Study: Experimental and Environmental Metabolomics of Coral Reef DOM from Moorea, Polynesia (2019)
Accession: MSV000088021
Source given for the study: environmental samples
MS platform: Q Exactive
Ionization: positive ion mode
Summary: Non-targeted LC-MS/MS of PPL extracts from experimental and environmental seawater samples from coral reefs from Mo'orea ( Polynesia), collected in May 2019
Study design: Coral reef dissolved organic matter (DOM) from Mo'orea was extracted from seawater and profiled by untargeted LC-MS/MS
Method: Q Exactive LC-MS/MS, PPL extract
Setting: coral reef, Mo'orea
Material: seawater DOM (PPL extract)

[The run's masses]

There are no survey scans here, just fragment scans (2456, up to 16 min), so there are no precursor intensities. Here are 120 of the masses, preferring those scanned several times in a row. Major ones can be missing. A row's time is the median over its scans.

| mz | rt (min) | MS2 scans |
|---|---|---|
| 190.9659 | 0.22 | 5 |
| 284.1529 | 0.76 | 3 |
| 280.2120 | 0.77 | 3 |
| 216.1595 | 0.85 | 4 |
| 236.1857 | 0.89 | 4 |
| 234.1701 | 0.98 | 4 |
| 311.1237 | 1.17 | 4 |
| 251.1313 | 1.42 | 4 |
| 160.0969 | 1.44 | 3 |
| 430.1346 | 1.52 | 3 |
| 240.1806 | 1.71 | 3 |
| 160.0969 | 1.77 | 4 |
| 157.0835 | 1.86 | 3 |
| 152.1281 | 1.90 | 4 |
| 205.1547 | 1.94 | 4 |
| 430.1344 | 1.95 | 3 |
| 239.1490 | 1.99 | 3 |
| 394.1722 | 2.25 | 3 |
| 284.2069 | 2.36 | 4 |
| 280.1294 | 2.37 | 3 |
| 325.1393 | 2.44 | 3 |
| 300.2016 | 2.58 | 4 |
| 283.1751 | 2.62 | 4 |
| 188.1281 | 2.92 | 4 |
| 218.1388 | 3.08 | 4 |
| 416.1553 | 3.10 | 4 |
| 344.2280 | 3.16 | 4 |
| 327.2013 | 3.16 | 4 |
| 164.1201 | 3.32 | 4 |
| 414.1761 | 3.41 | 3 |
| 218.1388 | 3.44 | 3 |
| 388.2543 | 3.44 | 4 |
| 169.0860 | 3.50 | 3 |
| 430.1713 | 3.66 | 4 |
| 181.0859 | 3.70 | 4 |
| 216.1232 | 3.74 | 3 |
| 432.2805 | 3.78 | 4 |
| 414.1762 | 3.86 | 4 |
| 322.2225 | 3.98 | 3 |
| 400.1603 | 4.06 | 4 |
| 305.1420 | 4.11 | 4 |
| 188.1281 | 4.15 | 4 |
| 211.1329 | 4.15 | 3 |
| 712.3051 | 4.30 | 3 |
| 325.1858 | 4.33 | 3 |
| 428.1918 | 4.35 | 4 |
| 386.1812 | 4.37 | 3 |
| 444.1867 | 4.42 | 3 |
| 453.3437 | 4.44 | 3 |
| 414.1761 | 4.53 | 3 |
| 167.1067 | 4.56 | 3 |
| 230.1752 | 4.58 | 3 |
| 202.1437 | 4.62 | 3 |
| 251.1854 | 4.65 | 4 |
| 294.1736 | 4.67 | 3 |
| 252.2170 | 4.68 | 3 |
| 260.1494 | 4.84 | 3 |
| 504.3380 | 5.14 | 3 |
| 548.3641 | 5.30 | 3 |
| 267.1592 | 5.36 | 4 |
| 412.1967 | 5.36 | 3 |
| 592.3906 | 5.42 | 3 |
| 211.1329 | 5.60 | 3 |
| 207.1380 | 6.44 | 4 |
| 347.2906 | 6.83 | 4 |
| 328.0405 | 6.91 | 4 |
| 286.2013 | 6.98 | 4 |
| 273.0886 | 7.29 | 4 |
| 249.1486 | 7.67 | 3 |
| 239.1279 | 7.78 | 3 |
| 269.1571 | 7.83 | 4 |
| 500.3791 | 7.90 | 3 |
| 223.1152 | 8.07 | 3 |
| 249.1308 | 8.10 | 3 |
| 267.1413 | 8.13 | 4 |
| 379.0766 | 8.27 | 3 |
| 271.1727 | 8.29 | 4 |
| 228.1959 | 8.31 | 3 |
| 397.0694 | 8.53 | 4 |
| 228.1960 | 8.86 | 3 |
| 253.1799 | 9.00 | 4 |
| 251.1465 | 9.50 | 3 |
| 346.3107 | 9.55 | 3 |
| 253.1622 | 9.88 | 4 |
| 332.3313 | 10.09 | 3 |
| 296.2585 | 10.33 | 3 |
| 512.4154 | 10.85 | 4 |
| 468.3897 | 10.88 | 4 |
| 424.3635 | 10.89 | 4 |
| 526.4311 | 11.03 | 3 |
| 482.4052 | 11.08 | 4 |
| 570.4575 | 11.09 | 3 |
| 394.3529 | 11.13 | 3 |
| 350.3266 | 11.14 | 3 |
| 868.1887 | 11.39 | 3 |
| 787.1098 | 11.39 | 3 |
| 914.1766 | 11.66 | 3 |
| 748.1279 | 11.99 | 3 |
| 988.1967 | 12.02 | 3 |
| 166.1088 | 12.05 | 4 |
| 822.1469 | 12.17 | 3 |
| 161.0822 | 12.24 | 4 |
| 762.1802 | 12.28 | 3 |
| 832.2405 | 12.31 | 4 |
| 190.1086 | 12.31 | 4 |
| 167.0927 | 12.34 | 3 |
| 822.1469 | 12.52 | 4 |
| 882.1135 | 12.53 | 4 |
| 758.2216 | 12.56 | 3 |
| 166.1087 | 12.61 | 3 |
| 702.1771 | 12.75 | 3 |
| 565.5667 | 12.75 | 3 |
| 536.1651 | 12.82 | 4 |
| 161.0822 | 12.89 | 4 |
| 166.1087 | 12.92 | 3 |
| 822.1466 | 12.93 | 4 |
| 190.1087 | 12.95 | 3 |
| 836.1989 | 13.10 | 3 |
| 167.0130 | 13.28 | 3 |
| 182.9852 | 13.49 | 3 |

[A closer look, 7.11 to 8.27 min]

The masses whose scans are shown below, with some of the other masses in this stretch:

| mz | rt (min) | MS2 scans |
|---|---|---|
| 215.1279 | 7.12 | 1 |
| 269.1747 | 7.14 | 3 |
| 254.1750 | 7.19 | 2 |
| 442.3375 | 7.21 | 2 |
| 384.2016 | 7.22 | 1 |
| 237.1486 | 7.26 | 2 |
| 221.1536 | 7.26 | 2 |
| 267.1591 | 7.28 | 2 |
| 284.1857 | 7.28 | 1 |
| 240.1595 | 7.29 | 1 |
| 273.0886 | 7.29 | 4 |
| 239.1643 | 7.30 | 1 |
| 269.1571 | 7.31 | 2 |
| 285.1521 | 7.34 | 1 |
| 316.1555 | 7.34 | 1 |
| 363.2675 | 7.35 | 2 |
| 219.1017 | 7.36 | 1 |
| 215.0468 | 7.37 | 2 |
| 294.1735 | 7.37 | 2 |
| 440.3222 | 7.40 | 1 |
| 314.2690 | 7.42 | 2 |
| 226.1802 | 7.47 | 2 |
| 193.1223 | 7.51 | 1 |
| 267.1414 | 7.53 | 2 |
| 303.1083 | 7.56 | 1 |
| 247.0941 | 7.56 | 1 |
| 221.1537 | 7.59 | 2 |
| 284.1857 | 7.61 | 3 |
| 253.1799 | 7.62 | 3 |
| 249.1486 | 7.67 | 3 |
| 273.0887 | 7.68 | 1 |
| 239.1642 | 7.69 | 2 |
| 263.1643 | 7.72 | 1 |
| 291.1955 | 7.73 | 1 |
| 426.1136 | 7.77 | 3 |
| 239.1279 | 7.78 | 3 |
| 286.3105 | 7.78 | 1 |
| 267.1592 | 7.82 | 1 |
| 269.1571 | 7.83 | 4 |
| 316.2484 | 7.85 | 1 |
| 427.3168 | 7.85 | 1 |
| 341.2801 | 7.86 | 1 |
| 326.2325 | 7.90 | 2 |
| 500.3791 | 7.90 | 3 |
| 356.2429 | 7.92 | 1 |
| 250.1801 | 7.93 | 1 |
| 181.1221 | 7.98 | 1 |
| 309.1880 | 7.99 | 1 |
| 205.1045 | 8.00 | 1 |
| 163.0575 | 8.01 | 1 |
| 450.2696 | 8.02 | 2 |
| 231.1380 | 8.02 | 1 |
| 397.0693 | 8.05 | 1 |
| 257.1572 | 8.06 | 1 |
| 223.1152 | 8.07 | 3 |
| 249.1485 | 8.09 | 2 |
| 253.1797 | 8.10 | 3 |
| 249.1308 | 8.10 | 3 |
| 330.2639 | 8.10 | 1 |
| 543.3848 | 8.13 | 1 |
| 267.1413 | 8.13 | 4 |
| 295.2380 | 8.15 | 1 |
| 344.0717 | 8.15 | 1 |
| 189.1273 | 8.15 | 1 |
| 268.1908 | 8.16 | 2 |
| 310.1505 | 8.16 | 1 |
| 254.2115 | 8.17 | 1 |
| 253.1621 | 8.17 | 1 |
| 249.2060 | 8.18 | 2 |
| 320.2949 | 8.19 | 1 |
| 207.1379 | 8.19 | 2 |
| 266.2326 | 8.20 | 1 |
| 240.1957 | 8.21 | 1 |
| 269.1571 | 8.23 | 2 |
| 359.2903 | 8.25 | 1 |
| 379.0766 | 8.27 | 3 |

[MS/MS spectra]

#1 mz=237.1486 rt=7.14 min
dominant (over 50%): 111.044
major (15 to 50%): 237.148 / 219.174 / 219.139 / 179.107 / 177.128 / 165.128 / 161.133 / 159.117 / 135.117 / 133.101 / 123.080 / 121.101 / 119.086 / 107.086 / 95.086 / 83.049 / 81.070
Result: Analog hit: Walleminone | C=C1CC(O)C(O)C(C)C(=O)CC2C1CC2(C)C | [M+H-H2O]+ | delta +1.9793 | +O -CH2. Ion formula C14H21O3+. The scaffold is a hypothesis.
Peak assignments: 237.148 C14H21O3+ (precursor); 219.139 C14H19O2+ (loss of H2O); 179.107 C11H15O2+ (loss of C3H6O); 177.128 C12H17O+ (loss of C2H4O2); 161.133 C12H17+ (loss of C2H4O3); 159.117 C12H15+ (loss of C2H6O3); 135.117 C10H15+; 133.101 C10H13+; 123.080 C8H11O+; 121.101 C9H13+; 119.086 C9H11+; 111.044 C6H7O2+; 107.086 C8H11+; 95.086 C7H11+; 83.049 C5H7O+; 81.070 C6H9+

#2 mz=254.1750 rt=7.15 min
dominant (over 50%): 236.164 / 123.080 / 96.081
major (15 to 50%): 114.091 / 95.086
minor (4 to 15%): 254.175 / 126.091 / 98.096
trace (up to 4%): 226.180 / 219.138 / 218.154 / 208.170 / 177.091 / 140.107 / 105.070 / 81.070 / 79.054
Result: Composition C14H24NO3+; not identified further.
Peak assignments: 254.175 C14H24NO3+ (precursor); 236.164 C14H22NO2+ (loss of H2O); 126.091 C7H12NO+; 123.080 C8H11O+; 114.091 C6H12NO+; 98.096 C6H12N+; 96.081 C6H10N+; 95.086 C7H11+

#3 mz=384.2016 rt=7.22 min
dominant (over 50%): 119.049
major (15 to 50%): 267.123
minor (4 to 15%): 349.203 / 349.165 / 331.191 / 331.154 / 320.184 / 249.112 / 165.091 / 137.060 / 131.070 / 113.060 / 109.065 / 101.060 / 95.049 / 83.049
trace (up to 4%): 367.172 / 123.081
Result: Ion C19H30NO7+, likely [M+NH4]+ of C19H26O7; structure open.
Peak assignments: 349.165 C19H25O6+ (loss of H2O + NH3); 331.154 C19H23O5+ (loss of 2 H2O + NH3); 267.123 C14H19O5+; 249.112 C14H17O4+; 165.091 C10H13O2+; 137.060 C8H9O2+; 131.070 C6H11O3+; 119.049 C8H7O+; 113.060 C6H9O2+; 109.065 C7H9O+; 101.060 C5H9O2+; 95.049 C6H7O+; 83.049 C5H7O+

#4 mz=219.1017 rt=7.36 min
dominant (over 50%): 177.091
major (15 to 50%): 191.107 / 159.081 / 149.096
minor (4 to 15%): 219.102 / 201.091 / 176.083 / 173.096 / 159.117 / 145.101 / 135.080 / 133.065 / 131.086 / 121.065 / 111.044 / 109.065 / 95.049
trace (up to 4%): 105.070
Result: Composition C13H15O3+; not identified further.
Peak assignments: 219.102 C13H15O3+ (precursor); 201.091 C13H13O2+ (loss of H2O); 191.107 C12H15O2+ (loss of CO); 177.091 C11H13O2+ (loss of C2H2O); 176.083 C11H12O2+•; 173.096 C12H13O+ (loss of CH2O2); 159.081 C11H11O+ (loss of C2H4O2); 149.096 C10H13O+ (loss of C3H2O2); 145.101 C11H13+ (loss of C2H2O3); 135.080 C9H11O+ (loss of C4H4O2); 133.065 C9H9O+ (loss of C4H6O2); 131.086 C10H11+ (loss of C3H4O3); 121.065 C8H9O+ (loss of C5H6O2); 111.044 C6H7O2+; 109.065 C7H9O+; 95.049 C6H7O+

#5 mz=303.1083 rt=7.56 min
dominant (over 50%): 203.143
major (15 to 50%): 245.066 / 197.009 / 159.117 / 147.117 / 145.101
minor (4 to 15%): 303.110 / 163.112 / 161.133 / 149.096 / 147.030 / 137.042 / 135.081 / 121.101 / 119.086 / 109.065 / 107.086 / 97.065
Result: Candidate ion formulas, none certain: C14H23O3S2+, score 0.10. Low-mass fragments fit 149.096 C10H13O+, 135.081 C9H11O+, 109.065 C7H9O+, 107.086 C8H11+, 97.065 C6H9O+.

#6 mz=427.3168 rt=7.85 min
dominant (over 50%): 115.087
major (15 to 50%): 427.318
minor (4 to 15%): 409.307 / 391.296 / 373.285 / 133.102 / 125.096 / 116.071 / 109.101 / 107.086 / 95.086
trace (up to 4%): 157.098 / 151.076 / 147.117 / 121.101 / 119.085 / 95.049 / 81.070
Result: Ion C23H43N2O5+, likely [M+H]+ of C23H42N2O5; structure open. Class: Carboxylic acids and derivatives.
Peak assignments: 427.318 C23H43N2O5+ (precursor); 409.307 C23H41N2O4+ (loss of H2O); 391.296 C23H39N2O3+ (loss of 2 H2O); 373.285 C23H37N2O2+ (loss of 3 H2O); 133.102 C10H13+; 125.096 C8H13O+; 116.071 C5H10NO2+; 115.087 C5H11N2O+; 109.101 C8H13+; 107.086 C8H11+; 95.086 C7H11+

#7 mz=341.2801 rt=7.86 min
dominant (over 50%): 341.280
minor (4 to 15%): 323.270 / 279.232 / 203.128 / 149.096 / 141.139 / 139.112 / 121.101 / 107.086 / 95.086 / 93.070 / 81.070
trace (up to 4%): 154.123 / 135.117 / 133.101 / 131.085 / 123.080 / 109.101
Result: Best formula C19H36N2O3 as [M+H]+; not identified further.
Peak assignments: 341.280 C19H37N2O3+ (precursor); 323.270 C19H35N2O2+ (loss of H2O); 279.232 C18H31O2+ (loss of CH6N2O); 154.123 C9H16NO+; 149.096 C10H13O+; 141.139 C8H17N2+; 139.112 C9H15O+; 135.117 C10H15+; 133.101 C10H13+; 131.085 C10H11+; 123.080 C8H11O+; 121.101 C9H13+; 109.101 C8H13+; 107.086 C8H11+; 95.086 C7H11+; 93.070 C7H9+; 81.070 C6H9+

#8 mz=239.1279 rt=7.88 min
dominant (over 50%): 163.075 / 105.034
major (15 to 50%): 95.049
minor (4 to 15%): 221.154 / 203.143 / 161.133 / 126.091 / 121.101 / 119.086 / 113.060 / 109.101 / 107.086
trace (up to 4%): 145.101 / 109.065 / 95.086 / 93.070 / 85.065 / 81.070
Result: Ion C13H19O4+, likely [M+H]+ of C13H18O4; structure open. Class: Benzene and substituted derivatives.
Peak assignments: 163.075 C10H11O2+ (loss of C3H8O2); 161.133 C12H17+ (loss of CH2O4); 121.101 C9H13+; 119.086 C9H11+; 113.060 C6H9O2+; 109.101 C8H13+; 107.086 C8H11+; 105.034 C7H5O+; 95.049 C6H7O+

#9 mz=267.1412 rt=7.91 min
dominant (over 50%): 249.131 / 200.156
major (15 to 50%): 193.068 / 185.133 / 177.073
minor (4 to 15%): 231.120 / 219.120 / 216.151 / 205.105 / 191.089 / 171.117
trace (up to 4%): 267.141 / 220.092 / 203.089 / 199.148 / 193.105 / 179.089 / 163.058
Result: Composition C15H23O2S+; not identified further.
Peak assignments: 267.141 C15H23O2S+ (precursor); 249.131 C15H21OS+ (loss of H2O); 231.120 C15H19S+ (loss of 2 H2O); 219.120 C14H19S+ (loss of CH4O2); 205.105 C13H17S+ (loss of C2H6O2); 200.156 C15H20+•; 193.068 C11H13OS+ (loss of C4H10O); 191.089 C12H15S+ (loss of C3H8O2); 185.133 C14H17+; 177.073 C11H13S+ (loss of C4H10O2); 171.117 C13H15+

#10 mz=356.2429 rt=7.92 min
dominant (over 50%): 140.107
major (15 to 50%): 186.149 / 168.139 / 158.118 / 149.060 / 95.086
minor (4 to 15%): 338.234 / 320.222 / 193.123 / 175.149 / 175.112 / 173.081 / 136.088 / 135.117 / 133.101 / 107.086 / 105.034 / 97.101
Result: Ion C19H34NO5+, likely [M+H]+ of C19H33NO5; structure open.
Peak assignments: 338.234 C19H32NO4+ (loss of H2O); 320.222 C19H30NO3+ (loss of 2 H2O); 193.123 C12H17O2+; 186.149 C10H20NO2+; 175.149 C13H19+; 175.112 C12H15O+; 173.081 C8H13O4+; 168.139 C10H18NO+; 158.118 C8H16NO2+; 149.060 C9H9O2+; 140.107 C8H14NO+; 135.117 C10H15+; 133.101 C10H13+; 107.086 C8H11+; 105.034 C7H5O+; 97.101 C7H13+; 95.086 C7H11+

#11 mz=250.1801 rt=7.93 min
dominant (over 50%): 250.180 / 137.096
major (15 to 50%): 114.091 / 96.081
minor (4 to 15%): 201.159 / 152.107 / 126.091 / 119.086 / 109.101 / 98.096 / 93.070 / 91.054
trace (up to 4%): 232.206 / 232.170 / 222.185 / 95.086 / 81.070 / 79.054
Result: Composition C15H24NO2+; not identified further.
Peak assignments: 250.180 C15H24NO2+ (precursor); 232.170 C15H22NO+ (loss of H2O); 152.107 C9H14NO+ (loss of C6H10O); 137.096 C9H13O+; 126.091 C7H12NO+; 119.086 C9H11+; 114.091 C6H12NO+; 109.101 C8H13+; 98.096 C6H12N+; 96.081 C6H10N+; 93.070 C7H9+; 91.054 C7H7+; 79.054 C6H7+

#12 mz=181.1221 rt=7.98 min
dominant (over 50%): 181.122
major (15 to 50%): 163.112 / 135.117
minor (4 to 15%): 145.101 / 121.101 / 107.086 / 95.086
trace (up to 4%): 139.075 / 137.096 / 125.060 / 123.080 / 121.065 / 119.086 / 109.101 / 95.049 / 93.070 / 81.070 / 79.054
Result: Putatively Dihydroactinidiolide (C11H16O2, [M+H]+): CC1(C)CCCC2(C)OC(=O)C=C12. Belongs to Benzofurans.
Peak assignments: 181.122 C11H17O2+ (precursor); 163.112 C11H15O+ (loss of H2O); 145.101 C11H13+ (loss of 2 H2O); 139.075 C8H11O2+ (loss of C3H6); 135.117 C10H15+ (loss of CH2O2); 125.060 C7H9O2+ (loss of C4H8); 123.080 C8H11O+ (loss of C3H6O); 121.101 C9H13+ (loss of C2H4O2); 121.065 C8H9O+ (loss of C3H8O); 119.086 C9H11+ (loss of C2H6O2); 109.101 C8H13+ (loss of C3H4O2); 107.086 C8H11+ (loss of C3H6O2); 95.086 C7H11+ (loss of C4H6O2); 93.070 C7H9+ (loss of C4H8O2); 81.070 C6H9+; 79.054 C6H7+

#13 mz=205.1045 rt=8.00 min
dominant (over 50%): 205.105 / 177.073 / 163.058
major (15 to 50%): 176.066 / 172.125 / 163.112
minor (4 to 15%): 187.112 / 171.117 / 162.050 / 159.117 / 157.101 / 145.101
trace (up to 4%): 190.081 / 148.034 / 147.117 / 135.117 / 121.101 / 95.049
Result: Composition C13H17S+; not identified further.
Peak assignments: 205.105 C13H17S+ (precursor); 177.073 C11H13S+ (loss of C2H4); 176.066 C11H12S+•; 172.125 C13H16+•; 171.117 C13H15+ (loss of H2S); 163.058 C10H11S+ (loss of C3H6); 159.117 C12H15+ (loss of CH2S); 157.101 C12H13+ (loss of CH4S); 145.101 C11H13+ (loss of C2H4S)

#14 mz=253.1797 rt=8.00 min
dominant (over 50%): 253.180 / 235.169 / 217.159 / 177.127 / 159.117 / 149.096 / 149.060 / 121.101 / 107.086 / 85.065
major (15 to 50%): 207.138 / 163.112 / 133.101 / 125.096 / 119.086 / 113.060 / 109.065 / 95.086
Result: Ion C15H25O3+, likely [M+H]+ of C15H24O3; structure open.
Peak assignments: 253.180 C15H25O3+ (precursor); 235.169 C15H23O2+ (loss of H2O); 217.159 C15H21O+ (loss of 2 H2O); 207.138 C13H19O2+ (loss of C2H6O); 177.127 C12H17O+ (loss of C3H8O2); 163.112 C11H15O+ (loss of C4H10O2); 159.117 C12H15+; 149.096 C10H13O+; 133.101 C10H13+; 125.096 C8H13O+; 121.101 C9H13+; 119.086 C9H11+; 113.060 C6H9O2+; 109.065 C7H9O+; 107.086 C8H11+; 95.086 C7H11+; 85.065 C5H9O+

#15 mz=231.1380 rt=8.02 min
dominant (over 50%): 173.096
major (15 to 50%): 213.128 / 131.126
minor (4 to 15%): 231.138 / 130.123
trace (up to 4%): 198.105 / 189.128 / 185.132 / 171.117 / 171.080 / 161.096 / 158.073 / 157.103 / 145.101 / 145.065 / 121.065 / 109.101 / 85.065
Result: Composition C15H19O2+; not identified further.
Peak assignments: 231.138 C15H19O2+ (precursor); 213.128 C15H17O+ (loss of H2O); 173.096 C12H13O+ (loss of C3H6O)

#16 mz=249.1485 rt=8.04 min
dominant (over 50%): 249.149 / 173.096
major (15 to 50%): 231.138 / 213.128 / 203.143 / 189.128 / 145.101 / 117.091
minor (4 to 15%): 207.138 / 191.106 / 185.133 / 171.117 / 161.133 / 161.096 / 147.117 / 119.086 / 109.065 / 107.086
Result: Ion C15H21O3+, likely [M+H]+ of C15H20O3; structure open.
Peak assignments: 249.149 C15H21O3+ (precursor); 231.138 C15H19O2+ (loss of H2O); 213.128 C15H17O+ (loss of 2 H2O); 207.138 C13H19O2+ (loss of C2H2O); 203.143 C14H19O+ (loss of CH2O2); 191.106 C12H15O2+ (loss of C3H6O); 189.128 C13H17O+ (loss of C2H4O2); 185.133 C14H17+ (loss of CH2O2 + H2O); 173.096 C12H13O+ (loss of C3H8O2); 171.117 C13H15+ (loss of C2H6O3); 161.133 C12H17+ (loss of C3H4O3); 161.096 C11H13O+ (loss of C4H8O2); 147.117 C11H15+; 145.101 C11H13+; 119.086 C9H11+; 117.091 C6H13O2+; 109.065 C7H9O+; 107.086 C8H11+

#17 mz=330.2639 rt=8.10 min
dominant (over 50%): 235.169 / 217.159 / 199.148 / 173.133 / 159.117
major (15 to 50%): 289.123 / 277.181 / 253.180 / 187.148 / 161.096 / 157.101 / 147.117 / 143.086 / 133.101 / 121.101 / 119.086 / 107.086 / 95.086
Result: Ion C18H36NO4+, likely [M+NH4]+ of C18H32O4; structure open.
Peak assignments: 253.180 C15H25O3+; 235.169 C15H23O2+; 217.159 C15H21O+; 199.148 C15H19+; 173.133 C13H17+; 161.096 C11H13O+; 159.117 C12H15+; 157.101 C12H13+; 147.117 C11H15+; 143.086 C11H11+; 133.101 C10H13+; 121.101 C9H13+; 119.086 C9H11+; 107.086 C8H11+; 95.086 C7H11+

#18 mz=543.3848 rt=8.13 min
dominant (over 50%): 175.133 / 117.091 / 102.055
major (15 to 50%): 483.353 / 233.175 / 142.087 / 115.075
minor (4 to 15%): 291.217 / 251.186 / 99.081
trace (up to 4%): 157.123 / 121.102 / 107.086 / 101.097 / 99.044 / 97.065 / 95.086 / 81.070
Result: Low-mass fragments fit 142.087 C7H12NO2+, 117.091 C6H13O2+, 115.075 C6H11O2+, 102.055 C4H8NO2+, 99.081 C6H11O+.

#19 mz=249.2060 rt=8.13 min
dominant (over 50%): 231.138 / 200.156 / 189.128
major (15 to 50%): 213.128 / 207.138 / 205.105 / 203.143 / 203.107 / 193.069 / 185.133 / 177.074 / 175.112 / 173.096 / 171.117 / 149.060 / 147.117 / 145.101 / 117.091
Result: Tentative composition C13H29O4+. A better scan would help confirm this. Some main peaks are unassigned, so the spectrum may be mixed.

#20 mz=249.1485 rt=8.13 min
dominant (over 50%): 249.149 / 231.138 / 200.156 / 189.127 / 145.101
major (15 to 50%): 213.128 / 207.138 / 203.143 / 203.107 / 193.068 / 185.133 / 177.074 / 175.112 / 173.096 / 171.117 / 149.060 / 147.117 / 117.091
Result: Ion C15H21O3+, likely [M+H]+ of C15H20O3; structure open.
Peak assignments: 249.149 C15H21O3+ (precursor); 231.138 C15H19O2+ (loss of H2O); 213.128 C15H17O+ (loss of 2 H2O); 207.138 C13H19O2+ (loss of C2H2O); 203.143 C14H19O+ (loss of CH2O2); 203.107 C13H15O2+ (loss of C2H6O); 189.127 C13H17O+ (loss of C2H4O2); 185.133 C14H17+ (loss of CH2O2 + H2O); 175.112 C12H15O+ (loss of C3H6O2); 173.096 C12H13O+ (loss of C3H8O2); 171.117 C13H15+ (loss of C2H6O3); 149.060 C9H9O2+; 147.117 C11H15+; 145.101 C11H13+; 117.091 C6H13O2+

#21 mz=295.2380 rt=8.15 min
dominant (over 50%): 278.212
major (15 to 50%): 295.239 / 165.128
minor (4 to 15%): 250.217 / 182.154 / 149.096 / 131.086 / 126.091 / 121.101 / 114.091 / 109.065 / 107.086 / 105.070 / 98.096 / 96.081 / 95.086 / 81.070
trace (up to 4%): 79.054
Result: Ion C17H31N2O2+, likely [M+H]+ of C17H30N2O2; structure open.
Peak assignments: 295.239 C17H31N2O2+ (precursor); 278.212 C17H28NO2+ (loss of NH3); 250.217 C16H28NO+ (loss of CH3NO); 182.154 C11H20NO+; 165.128 C11H17O+; 149.096 C10H13O+; 131.086 C10H11+; 126.091 C7H12NO+; 121.101 C9H13+; 114.091 C6H12NO+; 109.065 C7H9O+; 107.086 C8H11+; 105.070 C8H9+; 98.096 C6H12N+; 96.081 C6H10N+; 95.086 C7H11+; 81.070 C6H9+

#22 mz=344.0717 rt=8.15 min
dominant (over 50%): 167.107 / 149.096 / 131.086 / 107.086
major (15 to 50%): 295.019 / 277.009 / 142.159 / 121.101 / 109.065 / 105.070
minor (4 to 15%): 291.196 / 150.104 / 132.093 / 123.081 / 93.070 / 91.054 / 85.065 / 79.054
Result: Candidate ion formulas, none certain: C15H19ClNO4S+, score 0.10. Low-mass fragments fit 142.159 C9H20N+, 131.086 C10H11+, 123.081 C8H11O+, 121.101 C9H13+, 109.065 C7H9O+, 107.086 C8H11+, 105.070 C8H9+, 93.070 C7H9+, 85.065 C5H9O+, 79.054 C6H7+.

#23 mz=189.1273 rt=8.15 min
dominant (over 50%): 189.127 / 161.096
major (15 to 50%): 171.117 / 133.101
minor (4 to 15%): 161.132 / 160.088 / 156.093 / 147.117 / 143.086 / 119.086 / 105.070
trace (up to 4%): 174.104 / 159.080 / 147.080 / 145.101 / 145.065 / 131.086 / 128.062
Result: Composition C13H17O+; not identified further.
Peak assignments: 189.127 C13H17O+ (precursor); 171.117 C13H15+ (loss of H2O); 161.132 C12H17+ (loss of CO); 161.096 C11H13O+ (loss of C2H4); 160.088 C11H12O+•; 156.093 C12H12+•; 147.117 C11H15+ (loss of C2H2O); 143.086 C11H11+ (loss of C2H6O); 133.101 C10H13+ (loss of C3H4O); 119.086 C9H11+ (loss of C4H6O); 105.070 C8H9+ (loss of C5H8O)

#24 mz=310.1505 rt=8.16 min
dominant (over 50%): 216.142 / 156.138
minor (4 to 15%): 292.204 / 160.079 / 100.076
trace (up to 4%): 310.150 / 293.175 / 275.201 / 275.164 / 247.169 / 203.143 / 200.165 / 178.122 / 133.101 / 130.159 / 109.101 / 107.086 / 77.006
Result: Candidate ion formulas, none certain: C13H28NO3S2+, score 0.09.

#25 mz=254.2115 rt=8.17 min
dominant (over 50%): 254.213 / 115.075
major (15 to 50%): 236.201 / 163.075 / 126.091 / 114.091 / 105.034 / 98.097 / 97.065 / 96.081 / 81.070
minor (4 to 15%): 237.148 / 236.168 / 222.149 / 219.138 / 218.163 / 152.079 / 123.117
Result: Composition C15H28NO2+; not identified further.
Peak assignments: 254.213 C15H28NO2+ (precursor); 236.201 C15H26NO+ (loss of H2O); 126.091 C7H12NO+; 123.117 C9H15+; 115.075 C6H11O2+; 114.091 C6H12NO+; 105.034 C7H5O+; 98.097 C6H12N+; 97.065 C6H9O+; 96.081 C6H10N+; 81.070 C6H9+

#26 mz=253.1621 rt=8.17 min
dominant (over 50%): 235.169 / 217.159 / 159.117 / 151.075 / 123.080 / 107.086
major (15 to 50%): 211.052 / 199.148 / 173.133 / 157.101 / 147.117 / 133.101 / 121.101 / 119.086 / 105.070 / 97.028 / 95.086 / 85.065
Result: Low-mass fragments fit 147.117 C11H15+, 133.101 C10H13+, 123.080 C8H11O+, 121.101 C9H13+, 119.086 C9H11+, 107.086 C8H11+, 105.070 C8H9+, 95.086 C7H11+, 85.065 C5H9O+.

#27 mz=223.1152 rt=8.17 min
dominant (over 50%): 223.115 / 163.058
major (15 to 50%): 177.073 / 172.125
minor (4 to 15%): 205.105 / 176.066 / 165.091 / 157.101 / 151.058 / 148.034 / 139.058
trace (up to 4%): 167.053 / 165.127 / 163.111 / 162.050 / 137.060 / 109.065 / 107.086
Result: Composition C13H19OS+; not identified further. Class: Thiophenols.
Peak assignments: 223.115 C13H19OS+ (precursor); 205.105 C13H17S+ (loss of H2O); 177.073 C11H13S+ (loss of C2H6O); 172.125 C13H16+•; 163.058 C10H11S+ (loss of C3H8O); 157.101 C12H13+; 151.058 C9H11S+ (loss of C4H8O); 139.058 C8H11S+ (loss of C5H8O)

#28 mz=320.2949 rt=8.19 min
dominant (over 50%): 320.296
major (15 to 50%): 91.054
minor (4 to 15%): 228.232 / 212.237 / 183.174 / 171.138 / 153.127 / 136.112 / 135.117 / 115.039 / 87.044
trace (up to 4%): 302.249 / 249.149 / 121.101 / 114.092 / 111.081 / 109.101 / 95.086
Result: Ion C21H38NO+, likely [M]+ of C21H38NO; structure open. Class: Benzene and substituted derivatives.
Candidates for C21H38NO [M]+, with the chance of each: benzyl-(2-hydroxydodecyl)-dimethylazanium, CCCCCCCCCCC(O)C[N+](C)(C)Cc1ccccc1: 14%; other: 86%
Peak assignments: 320.296 C21H38NO+ (precursor); 228.232 C14H30NO+ (loss of C7H8); 212.237 C14H30N+; 183.174 C12H23O+; 153.127 C10H17O+; 136.112 C9H14N+; 135.117 C10H15+; 121.101 C9H13+; 114.092 C6H12NO+; 111.081 C7H11O+; 109.101 C8H13+; 95.086 C7H11+; 91.054 C7H7+

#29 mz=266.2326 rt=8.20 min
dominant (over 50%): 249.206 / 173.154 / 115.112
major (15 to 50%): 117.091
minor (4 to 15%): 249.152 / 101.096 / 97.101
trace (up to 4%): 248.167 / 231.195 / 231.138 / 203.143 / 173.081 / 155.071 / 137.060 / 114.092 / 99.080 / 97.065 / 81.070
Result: [M+NH4]+ of C13H28O4, probably Tri(propylene glycol) butyl ether, CCCCOCC(C)OCC(C)OCC(C)O. Class: Organooxygen compounds.
Candidates for C13H28O4 [M+NH4]+, with the chance of each: Tri(propylene glycol) butyl ether, CCCCOCC(C)OCC(C)OCC(C)O: 70%; 3-[3-(3-butoxypropoxy)propoxy]propan-1-ol, CCCCOCCCOCCCOCCCO: 8%; other: 22%
Peak assignments: 249.206 C13H29O4+ (loss of NH3); 173.154 C10H21O2+ (*C(C)COC(C)COCCCC); 117.091 C6H13O2+ (*CC(C)OCC(C)O); 115.112 C7H15O+ (*C(C)COCCCC); 101.096 C6H13O+; 97.101 C7H13+

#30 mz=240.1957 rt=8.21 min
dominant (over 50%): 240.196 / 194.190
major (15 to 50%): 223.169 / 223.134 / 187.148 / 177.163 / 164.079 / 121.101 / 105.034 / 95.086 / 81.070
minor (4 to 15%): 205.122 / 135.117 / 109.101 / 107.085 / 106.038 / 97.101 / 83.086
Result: Composition C14H26NO2+; not identified further.
Candidates, with the chance of each: 14-amino-14-oxotetradecanoic acid, NC(=O)CCCCCCCCCCCCC(=O)O as [M+H-H2O]+ (in silico): 11%; azacyclopentadecane-2,15-dione, O=C1CCCCCCCCCCCCC(=O)N1 as [M+H]+: 9%; 13-cyanotridecanoic acid, N#CCCCCCCCCCCCCC(=O)O as [M+H]+: 5%; other: 75%
Peak assignments: 240.196 C14H26NO2+ (precursor); 223.169 C14H23O2+ (loss of NH3); 194.190 C13H24N+ (loss of CH2O2); 187.148 C14H19+ (loss of 2 H2O + NH3); 177.163 C13H21+ (loss of CH5NO2); 135.117 C10H15+; 121.101 C9H13+; 109.101 C8H13+; 107.085 C8H11+; 105.034 C7H5O+; 97.101 C7H13+; 95.086 C7H11+; 83.086 C6H11+; 81.070 C6H9+

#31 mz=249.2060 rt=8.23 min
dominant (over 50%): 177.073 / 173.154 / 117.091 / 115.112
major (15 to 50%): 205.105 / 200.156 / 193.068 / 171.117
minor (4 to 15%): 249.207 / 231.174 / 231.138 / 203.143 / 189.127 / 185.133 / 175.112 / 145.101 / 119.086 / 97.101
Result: Elutes with scan 29, and together they fit one molecule, C13H28O4, as [M+NH4]+ there and [M+H]+ here. The ion is then C13H29O4+.
Peak assignments: 249.207 C13H29O4+ (precursor); 173.154 C10H21O2+ (loss of C3H8O2); 119.086 C9H11+; 117.091 C6H13O2+; 115.112 C7H15O+; 97.101 C7H13+

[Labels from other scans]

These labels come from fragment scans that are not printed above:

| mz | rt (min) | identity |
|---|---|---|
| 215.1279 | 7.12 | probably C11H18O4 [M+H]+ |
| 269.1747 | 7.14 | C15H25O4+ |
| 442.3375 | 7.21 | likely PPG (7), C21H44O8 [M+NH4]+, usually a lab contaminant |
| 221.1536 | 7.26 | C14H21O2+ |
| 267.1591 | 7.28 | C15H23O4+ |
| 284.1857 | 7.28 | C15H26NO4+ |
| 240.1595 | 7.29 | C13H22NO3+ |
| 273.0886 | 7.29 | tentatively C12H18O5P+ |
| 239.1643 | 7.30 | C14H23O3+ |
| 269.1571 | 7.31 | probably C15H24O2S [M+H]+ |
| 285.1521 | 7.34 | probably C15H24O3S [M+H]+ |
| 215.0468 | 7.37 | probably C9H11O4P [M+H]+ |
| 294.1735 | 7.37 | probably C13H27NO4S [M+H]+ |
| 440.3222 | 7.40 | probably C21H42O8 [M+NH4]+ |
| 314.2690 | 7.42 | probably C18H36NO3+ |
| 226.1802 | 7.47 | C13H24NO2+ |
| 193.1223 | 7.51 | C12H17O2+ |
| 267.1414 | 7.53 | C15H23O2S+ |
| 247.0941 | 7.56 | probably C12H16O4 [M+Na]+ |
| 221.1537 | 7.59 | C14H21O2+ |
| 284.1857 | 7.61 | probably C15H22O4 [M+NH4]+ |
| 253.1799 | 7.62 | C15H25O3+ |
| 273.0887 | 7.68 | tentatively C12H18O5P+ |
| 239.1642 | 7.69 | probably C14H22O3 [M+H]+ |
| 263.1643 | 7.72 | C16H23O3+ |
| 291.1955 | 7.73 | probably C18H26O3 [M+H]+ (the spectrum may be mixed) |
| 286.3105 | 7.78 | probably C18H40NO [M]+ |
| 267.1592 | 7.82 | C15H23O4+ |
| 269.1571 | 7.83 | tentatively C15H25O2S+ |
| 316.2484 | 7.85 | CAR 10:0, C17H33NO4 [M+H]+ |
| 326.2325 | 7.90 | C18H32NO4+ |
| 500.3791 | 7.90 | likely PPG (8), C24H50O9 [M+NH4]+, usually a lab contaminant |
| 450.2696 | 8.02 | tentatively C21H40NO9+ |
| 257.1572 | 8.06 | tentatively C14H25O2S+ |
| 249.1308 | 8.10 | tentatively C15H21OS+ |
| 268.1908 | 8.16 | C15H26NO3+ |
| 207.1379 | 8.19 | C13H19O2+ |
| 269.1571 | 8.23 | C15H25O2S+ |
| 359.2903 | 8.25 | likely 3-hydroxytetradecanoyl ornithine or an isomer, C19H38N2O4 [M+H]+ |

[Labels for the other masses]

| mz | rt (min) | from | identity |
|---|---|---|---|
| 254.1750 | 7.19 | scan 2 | C14H24NO3+ |
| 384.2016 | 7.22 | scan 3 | probably C19H26O7 [M+NH4]+ |
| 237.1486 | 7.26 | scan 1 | C14H21O3+ |
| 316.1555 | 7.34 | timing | probably [M+Na]+ of the molecule that gives 294.1735 (C13H27NO4S) |
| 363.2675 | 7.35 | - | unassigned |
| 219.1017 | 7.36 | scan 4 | C13H15O3+ |
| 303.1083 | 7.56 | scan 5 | unassigned |
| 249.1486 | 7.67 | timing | probably [M+H-H2O]+ of the molecule that gives 284.1857 (C15H22O4) |
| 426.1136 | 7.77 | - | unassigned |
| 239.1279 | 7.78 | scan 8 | probably C13H18O4 [M+H]+ |
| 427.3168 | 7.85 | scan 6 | probably C23H42N2O5 [M+H]+ |
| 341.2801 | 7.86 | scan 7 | probably C19H36N2O3 [M+H]+ |
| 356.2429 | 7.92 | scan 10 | probably C19H33NO5 [M+H]+ |
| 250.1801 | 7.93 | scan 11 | C15H24NO2+ |
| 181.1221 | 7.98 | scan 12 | putatively Dihydroactinidiolide, C11H16O2 [M+H]+ |
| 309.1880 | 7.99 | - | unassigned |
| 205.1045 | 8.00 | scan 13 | C13H17S+ |
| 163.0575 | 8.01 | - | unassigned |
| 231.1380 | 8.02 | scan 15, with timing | probably [M+H-H2O]+ of the molecule that gives 249.1485 (C15H20O3) |
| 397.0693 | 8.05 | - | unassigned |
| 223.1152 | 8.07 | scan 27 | C13H19OS+ |
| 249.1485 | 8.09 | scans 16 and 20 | probably C15H20O3 [M+H]+ |
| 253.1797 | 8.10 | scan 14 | probably C15H24O3 [M+H]+ |
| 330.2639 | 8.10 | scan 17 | probably C18H32O4 [M+NH4]+ |
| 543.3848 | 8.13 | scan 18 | unassigned |
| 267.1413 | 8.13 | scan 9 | C15H23O2S+ |
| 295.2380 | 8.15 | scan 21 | probably C17H30N2O2 [M+H]+ |
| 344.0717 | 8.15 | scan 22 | unassigned |
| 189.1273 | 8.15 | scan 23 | C13H17O+ |
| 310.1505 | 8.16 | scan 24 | unassigned |
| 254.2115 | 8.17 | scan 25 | C15H28NO2+ |
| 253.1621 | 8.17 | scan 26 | unassigned |
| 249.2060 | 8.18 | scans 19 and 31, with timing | probably [M+H]+ of the molecule that gives 266.2326 (likely Tri(propylene glycol) butyl ether), usually a lab contaminant |
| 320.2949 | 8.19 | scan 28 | probably C21H38NO [M]+ |
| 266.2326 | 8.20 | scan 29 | likely Tri(propylene glycol) butyl ether, C13H28O4 [M+NH4]+, usually a lab contaminant |
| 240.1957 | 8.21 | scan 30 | C14H26NO2+ |
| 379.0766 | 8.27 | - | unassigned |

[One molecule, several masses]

- At 7.37 min, 2 masses probably come from one molecule, C13H27NO4S: 294.1735 [M+H]+ and 316.1555 [M+Na]+.
- At 7.61 min, 2 masses probably come from one molecule, C15H22O4: 284.1857 [M+NH4]+ and 249.1486 [M+H-H2O]+.
- At 8.09 min, 2 masses probably come from one molecule, C15H20O3: 249.1485 [M+H]+ and 231.1380 [M+H-H2O]+.
- At 8.20 min, 2 masses probably come from one molecule, likely Tri(propylene glycol) butyl ether (C13H28O4), usually a lab contaminant: 266.2326 [M+NH4]+ and 249.2060 [M+H]+.